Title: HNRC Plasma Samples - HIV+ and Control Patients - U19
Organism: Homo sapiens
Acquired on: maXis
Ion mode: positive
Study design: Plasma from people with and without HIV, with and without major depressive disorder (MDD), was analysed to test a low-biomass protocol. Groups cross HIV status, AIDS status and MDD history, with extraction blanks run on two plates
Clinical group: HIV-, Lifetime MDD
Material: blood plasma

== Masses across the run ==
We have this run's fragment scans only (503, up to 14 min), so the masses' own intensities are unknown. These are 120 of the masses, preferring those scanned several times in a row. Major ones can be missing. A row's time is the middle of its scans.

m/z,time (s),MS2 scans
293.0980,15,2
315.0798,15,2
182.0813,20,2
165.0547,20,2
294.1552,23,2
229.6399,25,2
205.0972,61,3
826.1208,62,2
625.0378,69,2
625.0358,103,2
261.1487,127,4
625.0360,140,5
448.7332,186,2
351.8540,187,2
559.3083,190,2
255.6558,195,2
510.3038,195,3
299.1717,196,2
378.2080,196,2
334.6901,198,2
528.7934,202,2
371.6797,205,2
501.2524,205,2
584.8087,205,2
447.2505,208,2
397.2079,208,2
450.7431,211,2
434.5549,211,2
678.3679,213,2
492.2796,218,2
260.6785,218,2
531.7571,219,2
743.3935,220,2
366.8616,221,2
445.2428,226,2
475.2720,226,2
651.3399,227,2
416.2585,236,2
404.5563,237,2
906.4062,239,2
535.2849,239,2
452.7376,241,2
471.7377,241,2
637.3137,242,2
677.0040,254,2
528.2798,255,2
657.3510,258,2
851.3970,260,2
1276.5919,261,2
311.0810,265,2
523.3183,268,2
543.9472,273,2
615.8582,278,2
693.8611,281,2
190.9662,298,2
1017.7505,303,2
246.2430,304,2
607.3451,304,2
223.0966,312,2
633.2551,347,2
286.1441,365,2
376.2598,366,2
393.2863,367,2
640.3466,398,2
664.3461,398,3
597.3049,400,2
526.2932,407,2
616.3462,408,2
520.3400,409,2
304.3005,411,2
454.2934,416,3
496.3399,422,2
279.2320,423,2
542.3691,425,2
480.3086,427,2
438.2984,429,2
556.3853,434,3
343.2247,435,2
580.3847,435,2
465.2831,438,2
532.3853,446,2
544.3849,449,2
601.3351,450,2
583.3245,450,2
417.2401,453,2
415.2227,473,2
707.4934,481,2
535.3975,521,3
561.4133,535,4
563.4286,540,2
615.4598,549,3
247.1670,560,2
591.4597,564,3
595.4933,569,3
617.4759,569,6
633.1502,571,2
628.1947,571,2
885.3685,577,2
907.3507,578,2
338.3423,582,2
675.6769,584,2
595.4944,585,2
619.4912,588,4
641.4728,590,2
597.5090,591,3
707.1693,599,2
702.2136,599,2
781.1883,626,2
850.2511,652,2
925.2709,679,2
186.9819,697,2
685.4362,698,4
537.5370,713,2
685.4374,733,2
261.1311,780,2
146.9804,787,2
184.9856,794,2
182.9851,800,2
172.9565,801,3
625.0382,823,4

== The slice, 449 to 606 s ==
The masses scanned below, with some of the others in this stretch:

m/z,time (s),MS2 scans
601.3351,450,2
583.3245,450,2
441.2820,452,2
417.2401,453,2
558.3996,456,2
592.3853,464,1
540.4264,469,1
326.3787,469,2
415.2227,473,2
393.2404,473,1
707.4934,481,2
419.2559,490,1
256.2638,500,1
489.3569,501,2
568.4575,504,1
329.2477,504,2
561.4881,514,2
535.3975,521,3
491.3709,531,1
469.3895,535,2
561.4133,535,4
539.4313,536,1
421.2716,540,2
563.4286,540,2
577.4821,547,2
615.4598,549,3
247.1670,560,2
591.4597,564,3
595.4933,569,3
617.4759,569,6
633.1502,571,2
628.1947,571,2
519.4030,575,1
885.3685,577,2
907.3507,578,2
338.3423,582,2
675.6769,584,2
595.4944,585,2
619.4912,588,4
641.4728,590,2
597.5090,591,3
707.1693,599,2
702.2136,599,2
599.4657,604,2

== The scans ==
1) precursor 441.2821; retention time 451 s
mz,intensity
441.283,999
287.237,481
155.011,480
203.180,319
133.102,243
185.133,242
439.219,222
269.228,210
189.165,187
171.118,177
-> Unassigned.

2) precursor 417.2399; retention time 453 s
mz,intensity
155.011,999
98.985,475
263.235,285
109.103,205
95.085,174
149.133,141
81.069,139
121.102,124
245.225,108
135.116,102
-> Small ions: 149.133 C11H17+, 95.085 C7H11+.

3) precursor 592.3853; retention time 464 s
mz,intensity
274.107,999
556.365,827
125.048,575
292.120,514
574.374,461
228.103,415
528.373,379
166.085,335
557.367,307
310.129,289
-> Likely formula C33H53NO8 ([M+H]+, ion C33H54NO8+). (p = 0.90).
Peaks:
- 125.048 C6H7NO2+•
- 228.103 C14H14NO2+
- 274.107 C15H16NO4+
- 310.129 C15H20NO6+
- 556.365 C33H50NO6+ (loss of 2 H2O)
- 574.374 C33H52NO7+ (loss of H2O)

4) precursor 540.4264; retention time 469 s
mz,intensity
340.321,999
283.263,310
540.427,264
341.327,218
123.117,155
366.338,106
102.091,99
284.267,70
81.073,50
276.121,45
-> Likely formula C31H57NO6 ([M+H]+, ion C31H58NO6+). (p = 0.81). Class: Fatty Acyls.
Peaks:
- 102.091 C5H12NO+
- 123.117 C9H15+
- 283.263 C18H35O2+
- 340.321 C21H42NO2+
- 366.338 C23H44NO2+ (loss of C8H14O4)
- 540.427 C31H58NO6+ (precursor)
Possible structures for C31H57NO6 [M+H]+ (probability):
- CCCCCCCCCCCCCCCC(=O)OCCN1C(C)(C)CC(OC(=O)CCC(=O)O)CC1(C)C (in silico), p=0.23
- none of these, p=0.77

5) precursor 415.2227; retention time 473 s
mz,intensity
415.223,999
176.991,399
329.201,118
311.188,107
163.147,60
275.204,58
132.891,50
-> The ion is C19H37NaO6P+. A better scan would help confirm this.

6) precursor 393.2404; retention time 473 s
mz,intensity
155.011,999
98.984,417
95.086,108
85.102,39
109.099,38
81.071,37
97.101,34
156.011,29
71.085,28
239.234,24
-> The ion is C19H38O6P+. (p = 0.99). Class: Glycerophospholipids.
Peaks:
- 95.086 C7H11+
- 98.984 H4O4P+
- 155.011 C3H8O5P+

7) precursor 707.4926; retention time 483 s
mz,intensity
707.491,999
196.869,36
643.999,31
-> Ion formula probably C35H72NaO12+. Another ion of the same compound would help confirm this.

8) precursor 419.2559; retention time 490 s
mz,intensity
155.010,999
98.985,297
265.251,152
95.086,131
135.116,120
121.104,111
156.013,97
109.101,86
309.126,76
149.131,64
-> The ion is C21H40O6P+. (p = 0.95). Class: Glycerophospholipids.
Peaks:
- 95.086 C7H11+
- 98.985 H4O4P+
- 109.101 C8H13+
- 135.116 C10H15+
- 155.010 C3H8O5P+

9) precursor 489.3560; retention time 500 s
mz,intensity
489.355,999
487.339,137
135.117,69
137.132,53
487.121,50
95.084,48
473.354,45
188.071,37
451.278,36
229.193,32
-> Ion formula probably C30H49O5+. A better scan would help confirm this.

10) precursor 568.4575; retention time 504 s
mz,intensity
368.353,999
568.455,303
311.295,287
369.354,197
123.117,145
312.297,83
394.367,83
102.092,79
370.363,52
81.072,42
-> Likely formula C33H61NO6 ([M+H]+, ion C33H62NO6+). A better scan would help confirm this. (p = 0.82).
Peaks:
- 102.092 C5H12NO+
- 123.117 C9H15+
- 311.295 C20H39O2+
- 368.353 C23H46NO2+
- 568.455 C33H62NO6+ (precursor)
Possible structures for C33H61NO6 [M+H]+ (probability):
- CCCCCCCCCCCCCCCCCC(=O)OCCN1C(C)(C)CC(OC(=O)CCC(=O)O)CC1(C)C (in silico), p=0.18
- none of these, p=0.82

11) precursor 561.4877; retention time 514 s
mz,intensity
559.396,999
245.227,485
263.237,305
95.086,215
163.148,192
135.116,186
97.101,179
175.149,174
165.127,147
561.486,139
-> The ion is C36H65O4+. (p = 1.00).
Peaks:
- 95.086 C7H11+
- 97.101 C7H13+
- 135.116 C10H15+
- 163.148 C12H19+
- 165.127 C11H17O+
- 175.149 C13H19+
- 245.227 C18H29+
- 263.237 C18H31O+
- 561.486 C36H65O4+ (precursor)

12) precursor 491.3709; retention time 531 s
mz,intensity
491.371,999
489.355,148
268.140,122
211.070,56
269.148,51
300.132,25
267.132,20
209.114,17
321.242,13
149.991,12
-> Ion formula probably C28H52NaO5+. A better scan would help confirm this.

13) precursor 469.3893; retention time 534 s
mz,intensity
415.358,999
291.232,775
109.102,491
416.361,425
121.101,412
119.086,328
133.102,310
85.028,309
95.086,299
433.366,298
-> Ion formula probably C28H53O5+. A better scan would help confirm this. (p = 0.69).
Peaks:
- 85.028 C4H5O2+
- 95.086 C7H11+
- 109.102 C8H13+
- 119.086 C9H11+
- 121.101 C9H13+
- 133.102 C10H13+
- 415.358 C28H47O2+ (loss of 3 H2O)

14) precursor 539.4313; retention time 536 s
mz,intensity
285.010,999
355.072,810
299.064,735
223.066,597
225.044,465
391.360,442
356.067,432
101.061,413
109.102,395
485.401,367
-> Precursor loses 3 H2O to 485.401. Small ions: 109.102 C8H13+.

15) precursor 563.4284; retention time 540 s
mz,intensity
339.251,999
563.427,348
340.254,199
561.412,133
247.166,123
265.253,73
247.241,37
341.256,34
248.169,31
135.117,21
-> Ion formula probably C32H60NaO6+. (p = 0.59).
Peaks:
- 247.166 C14H24NaO2+
- 265.253 C18H33O+
- 339.251 C18H36NaO4+
- 563.427 C32H60NaO6+ (precursor)

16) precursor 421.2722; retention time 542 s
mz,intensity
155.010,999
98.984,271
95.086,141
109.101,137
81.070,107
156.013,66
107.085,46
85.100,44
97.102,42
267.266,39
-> Likely formula C21H41O6P ([M+H]+, ion C21H42O6P+). (p = 0.74).
Peaks:
- 81.070 C6H9+
- 85.100 C6H13+
- 95.086 C7H11+
- 97.102 C7H13+
- 98.984 H4O4P+
- 107.085 C8H11+
- 109.101 C8H13+
- 155.010 C3H8O5P+

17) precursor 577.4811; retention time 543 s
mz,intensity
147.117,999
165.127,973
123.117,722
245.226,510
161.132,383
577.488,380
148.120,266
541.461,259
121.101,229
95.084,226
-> Precursor loses 2 H2O to 541.461. Small ions: 161.132 C12H17+, 147.117 C11H15+, 123.117 C9H15+, 121.101 C9H13+. Ranked ion formulas (unconfirmed): C36H65O5+ 0.37.

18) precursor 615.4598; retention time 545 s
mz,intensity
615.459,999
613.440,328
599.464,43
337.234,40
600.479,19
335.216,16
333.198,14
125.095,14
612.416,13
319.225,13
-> Ion formula probably C36H64NaO6+. A better scan would help confirm this.

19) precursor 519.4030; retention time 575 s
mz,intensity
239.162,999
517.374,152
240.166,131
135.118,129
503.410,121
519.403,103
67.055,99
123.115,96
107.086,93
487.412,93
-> No confident match or formula.

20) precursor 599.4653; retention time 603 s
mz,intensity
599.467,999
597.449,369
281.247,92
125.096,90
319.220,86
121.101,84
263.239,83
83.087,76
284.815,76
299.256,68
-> Small ions: 121.101 C9H13+.

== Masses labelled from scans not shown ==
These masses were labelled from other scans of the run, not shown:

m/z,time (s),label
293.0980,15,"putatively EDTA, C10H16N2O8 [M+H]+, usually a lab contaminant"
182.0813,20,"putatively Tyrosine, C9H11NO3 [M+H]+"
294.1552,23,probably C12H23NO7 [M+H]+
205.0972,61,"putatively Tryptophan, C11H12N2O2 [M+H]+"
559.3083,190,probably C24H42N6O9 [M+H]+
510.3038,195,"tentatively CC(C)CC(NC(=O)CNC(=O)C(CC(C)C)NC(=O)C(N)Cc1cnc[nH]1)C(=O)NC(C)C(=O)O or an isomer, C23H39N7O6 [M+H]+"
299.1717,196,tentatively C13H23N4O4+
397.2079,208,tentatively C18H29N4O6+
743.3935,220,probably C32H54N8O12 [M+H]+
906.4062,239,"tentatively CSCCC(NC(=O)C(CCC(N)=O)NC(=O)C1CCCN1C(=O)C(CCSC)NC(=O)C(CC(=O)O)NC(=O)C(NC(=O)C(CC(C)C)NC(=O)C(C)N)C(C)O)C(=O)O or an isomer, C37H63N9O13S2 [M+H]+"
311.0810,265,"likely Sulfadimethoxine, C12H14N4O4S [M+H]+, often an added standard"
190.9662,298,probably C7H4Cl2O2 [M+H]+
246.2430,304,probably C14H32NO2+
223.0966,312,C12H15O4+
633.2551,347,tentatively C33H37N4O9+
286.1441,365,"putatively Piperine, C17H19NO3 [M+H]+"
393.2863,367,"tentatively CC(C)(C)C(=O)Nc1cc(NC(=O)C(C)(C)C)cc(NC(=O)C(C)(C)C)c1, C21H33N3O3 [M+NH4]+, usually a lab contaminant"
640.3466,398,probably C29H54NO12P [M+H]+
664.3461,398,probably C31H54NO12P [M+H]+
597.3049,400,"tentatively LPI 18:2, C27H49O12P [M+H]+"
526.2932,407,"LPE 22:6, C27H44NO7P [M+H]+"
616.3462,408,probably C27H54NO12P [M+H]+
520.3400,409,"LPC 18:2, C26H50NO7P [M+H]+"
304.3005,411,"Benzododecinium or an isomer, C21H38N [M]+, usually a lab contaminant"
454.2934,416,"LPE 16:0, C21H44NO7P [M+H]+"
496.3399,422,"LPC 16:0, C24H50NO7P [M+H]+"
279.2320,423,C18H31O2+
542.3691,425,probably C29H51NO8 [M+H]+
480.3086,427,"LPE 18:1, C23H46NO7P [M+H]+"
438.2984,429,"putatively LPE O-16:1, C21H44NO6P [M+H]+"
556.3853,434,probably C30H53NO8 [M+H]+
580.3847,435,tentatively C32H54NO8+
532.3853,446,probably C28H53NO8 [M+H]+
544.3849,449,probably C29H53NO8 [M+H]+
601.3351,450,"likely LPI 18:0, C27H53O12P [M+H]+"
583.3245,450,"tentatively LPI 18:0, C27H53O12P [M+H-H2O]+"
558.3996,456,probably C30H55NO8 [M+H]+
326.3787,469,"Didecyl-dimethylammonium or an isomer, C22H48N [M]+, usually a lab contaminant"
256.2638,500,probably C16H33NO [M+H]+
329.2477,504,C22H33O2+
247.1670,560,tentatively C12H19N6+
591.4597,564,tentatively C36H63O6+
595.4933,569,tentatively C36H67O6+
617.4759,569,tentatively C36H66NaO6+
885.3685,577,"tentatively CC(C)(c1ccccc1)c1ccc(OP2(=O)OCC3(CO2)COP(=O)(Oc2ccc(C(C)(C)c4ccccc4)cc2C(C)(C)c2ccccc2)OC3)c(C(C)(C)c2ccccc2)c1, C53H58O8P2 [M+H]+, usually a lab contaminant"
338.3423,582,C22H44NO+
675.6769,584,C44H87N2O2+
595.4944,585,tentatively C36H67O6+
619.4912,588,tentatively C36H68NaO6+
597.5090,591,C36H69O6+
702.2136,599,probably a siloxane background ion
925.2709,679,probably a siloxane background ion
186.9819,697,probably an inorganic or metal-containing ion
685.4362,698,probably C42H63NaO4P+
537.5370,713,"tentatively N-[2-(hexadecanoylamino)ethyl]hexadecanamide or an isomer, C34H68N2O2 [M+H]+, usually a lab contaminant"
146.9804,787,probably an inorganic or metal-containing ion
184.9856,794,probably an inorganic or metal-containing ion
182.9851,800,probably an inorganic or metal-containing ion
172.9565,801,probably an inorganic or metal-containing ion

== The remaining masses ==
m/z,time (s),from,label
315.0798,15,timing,"probably [M+Na]+ of the molecule that gives 293.0980 (putatively EDTA), usually a lab contaminant"
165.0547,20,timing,probably [M+H-NH3]+ of the molecule that gives 182.0813 (putatively Tyrosine)
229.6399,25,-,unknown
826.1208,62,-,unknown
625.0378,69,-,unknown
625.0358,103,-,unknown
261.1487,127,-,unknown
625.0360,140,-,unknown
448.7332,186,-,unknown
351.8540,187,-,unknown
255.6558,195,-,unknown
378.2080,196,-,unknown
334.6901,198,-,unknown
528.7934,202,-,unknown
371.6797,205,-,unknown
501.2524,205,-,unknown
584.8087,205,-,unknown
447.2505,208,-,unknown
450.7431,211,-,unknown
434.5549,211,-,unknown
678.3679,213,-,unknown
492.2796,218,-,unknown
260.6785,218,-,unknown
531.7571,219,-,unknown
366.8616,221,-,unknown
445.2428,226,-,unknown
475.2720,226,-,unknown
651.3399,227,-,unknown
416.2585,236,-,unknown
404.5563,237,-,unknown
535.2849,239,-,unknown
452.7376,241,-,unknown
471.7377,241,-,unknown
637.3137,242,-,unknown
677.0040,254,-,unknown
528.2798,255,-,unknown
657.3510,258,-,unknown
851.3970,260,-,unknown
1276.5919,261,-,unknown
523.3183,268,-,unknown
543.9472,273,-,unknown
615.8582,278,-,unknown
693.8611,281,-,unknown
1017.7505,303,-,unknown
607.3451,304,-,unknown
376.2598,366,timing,"probably [M+H]+ of the molecule that gives 393.2863 (C21H33N3O3), usually a lab contaminant"
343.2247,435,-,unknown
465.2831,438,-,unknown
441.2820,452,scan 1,unknown
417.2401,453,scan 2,unknown
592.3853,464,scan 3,probably C33H53NO8 [M+H]+
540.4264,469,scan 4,probably C31H57NO6 [M+H]+
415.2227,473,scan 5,probably C19H37NaO6P+
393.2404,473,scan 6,C19H38O6P+
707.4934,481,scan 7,tentatively C35H72NaO12+
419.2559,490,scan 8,C21H40O6P+
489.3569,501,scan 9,tentatively C30H49O5+
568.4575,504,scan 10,probably C33H61NO6 [M+H]+
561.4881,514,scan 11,C36H65O4+
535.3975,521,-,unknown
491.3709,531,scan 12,tentatively C28H52NaO5+
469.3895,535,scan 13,tentatively C28H53O5+
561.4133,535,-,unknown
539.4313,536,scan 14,unknown
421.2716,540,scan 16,probably C21H41O6P [M+H]+
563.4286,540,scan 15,tentatively C32H60NaO6+
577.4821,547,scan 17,unknown
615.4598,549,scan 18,tentatively C36H64NaO6+
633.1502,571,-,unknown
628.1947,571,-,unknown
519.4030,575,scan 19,unknown
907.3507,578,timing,"probably [M+Na]+ of the molecule that gives 885.3685 (C53H58O8P2), usually a lab contaminant"
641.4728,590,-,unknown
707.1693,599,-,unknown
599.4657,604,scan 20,unknown
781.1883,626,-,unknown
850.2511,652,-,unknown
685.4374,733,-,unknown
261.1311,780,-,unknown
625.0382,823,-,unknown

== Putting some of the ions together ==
- At 15 s, 2 masses probably come from one molecule, putatively EDTA (C10H16N2O8), usually a lab contaminant: 293.0980 [M+H]+ and 315.0798 [M+Na]+.
- At 20 s, 2 masses probably come from one molecule, putatively Tyrosine (C9H11NO3): 182.0813 [M+H]+ and 165.0547 [M+H-NH3]+.
- At 367 s, 2 masses probably come from one molecule, tentatively CC(C)(C)C(=O)Nc1cc(NC(=O)C(C)(C)C)cc(NC(=O)C(C)(C)C)c1 (C21H33N3O3), usually a lab contaminant: 393.2863 [M+NH4]+ and 376.2598 [M+H]+.
- At 577 s, 2 masses probably come from one molecule, tentatively CC(C)(c1ccccc1)c1ccc(OP2(=O)OCC3(CO2)COP(=O)(Oc2ccc(C(C)(C)c4ccccc4)cc2C(C)(C)c2ccccc2)OC3)c(C(C)(C)c2ccccc2)c1 (C53H58O8P2), usually a lab contaminant: 885.3685 [M+H]+ and 907.3507 [M+Na]+.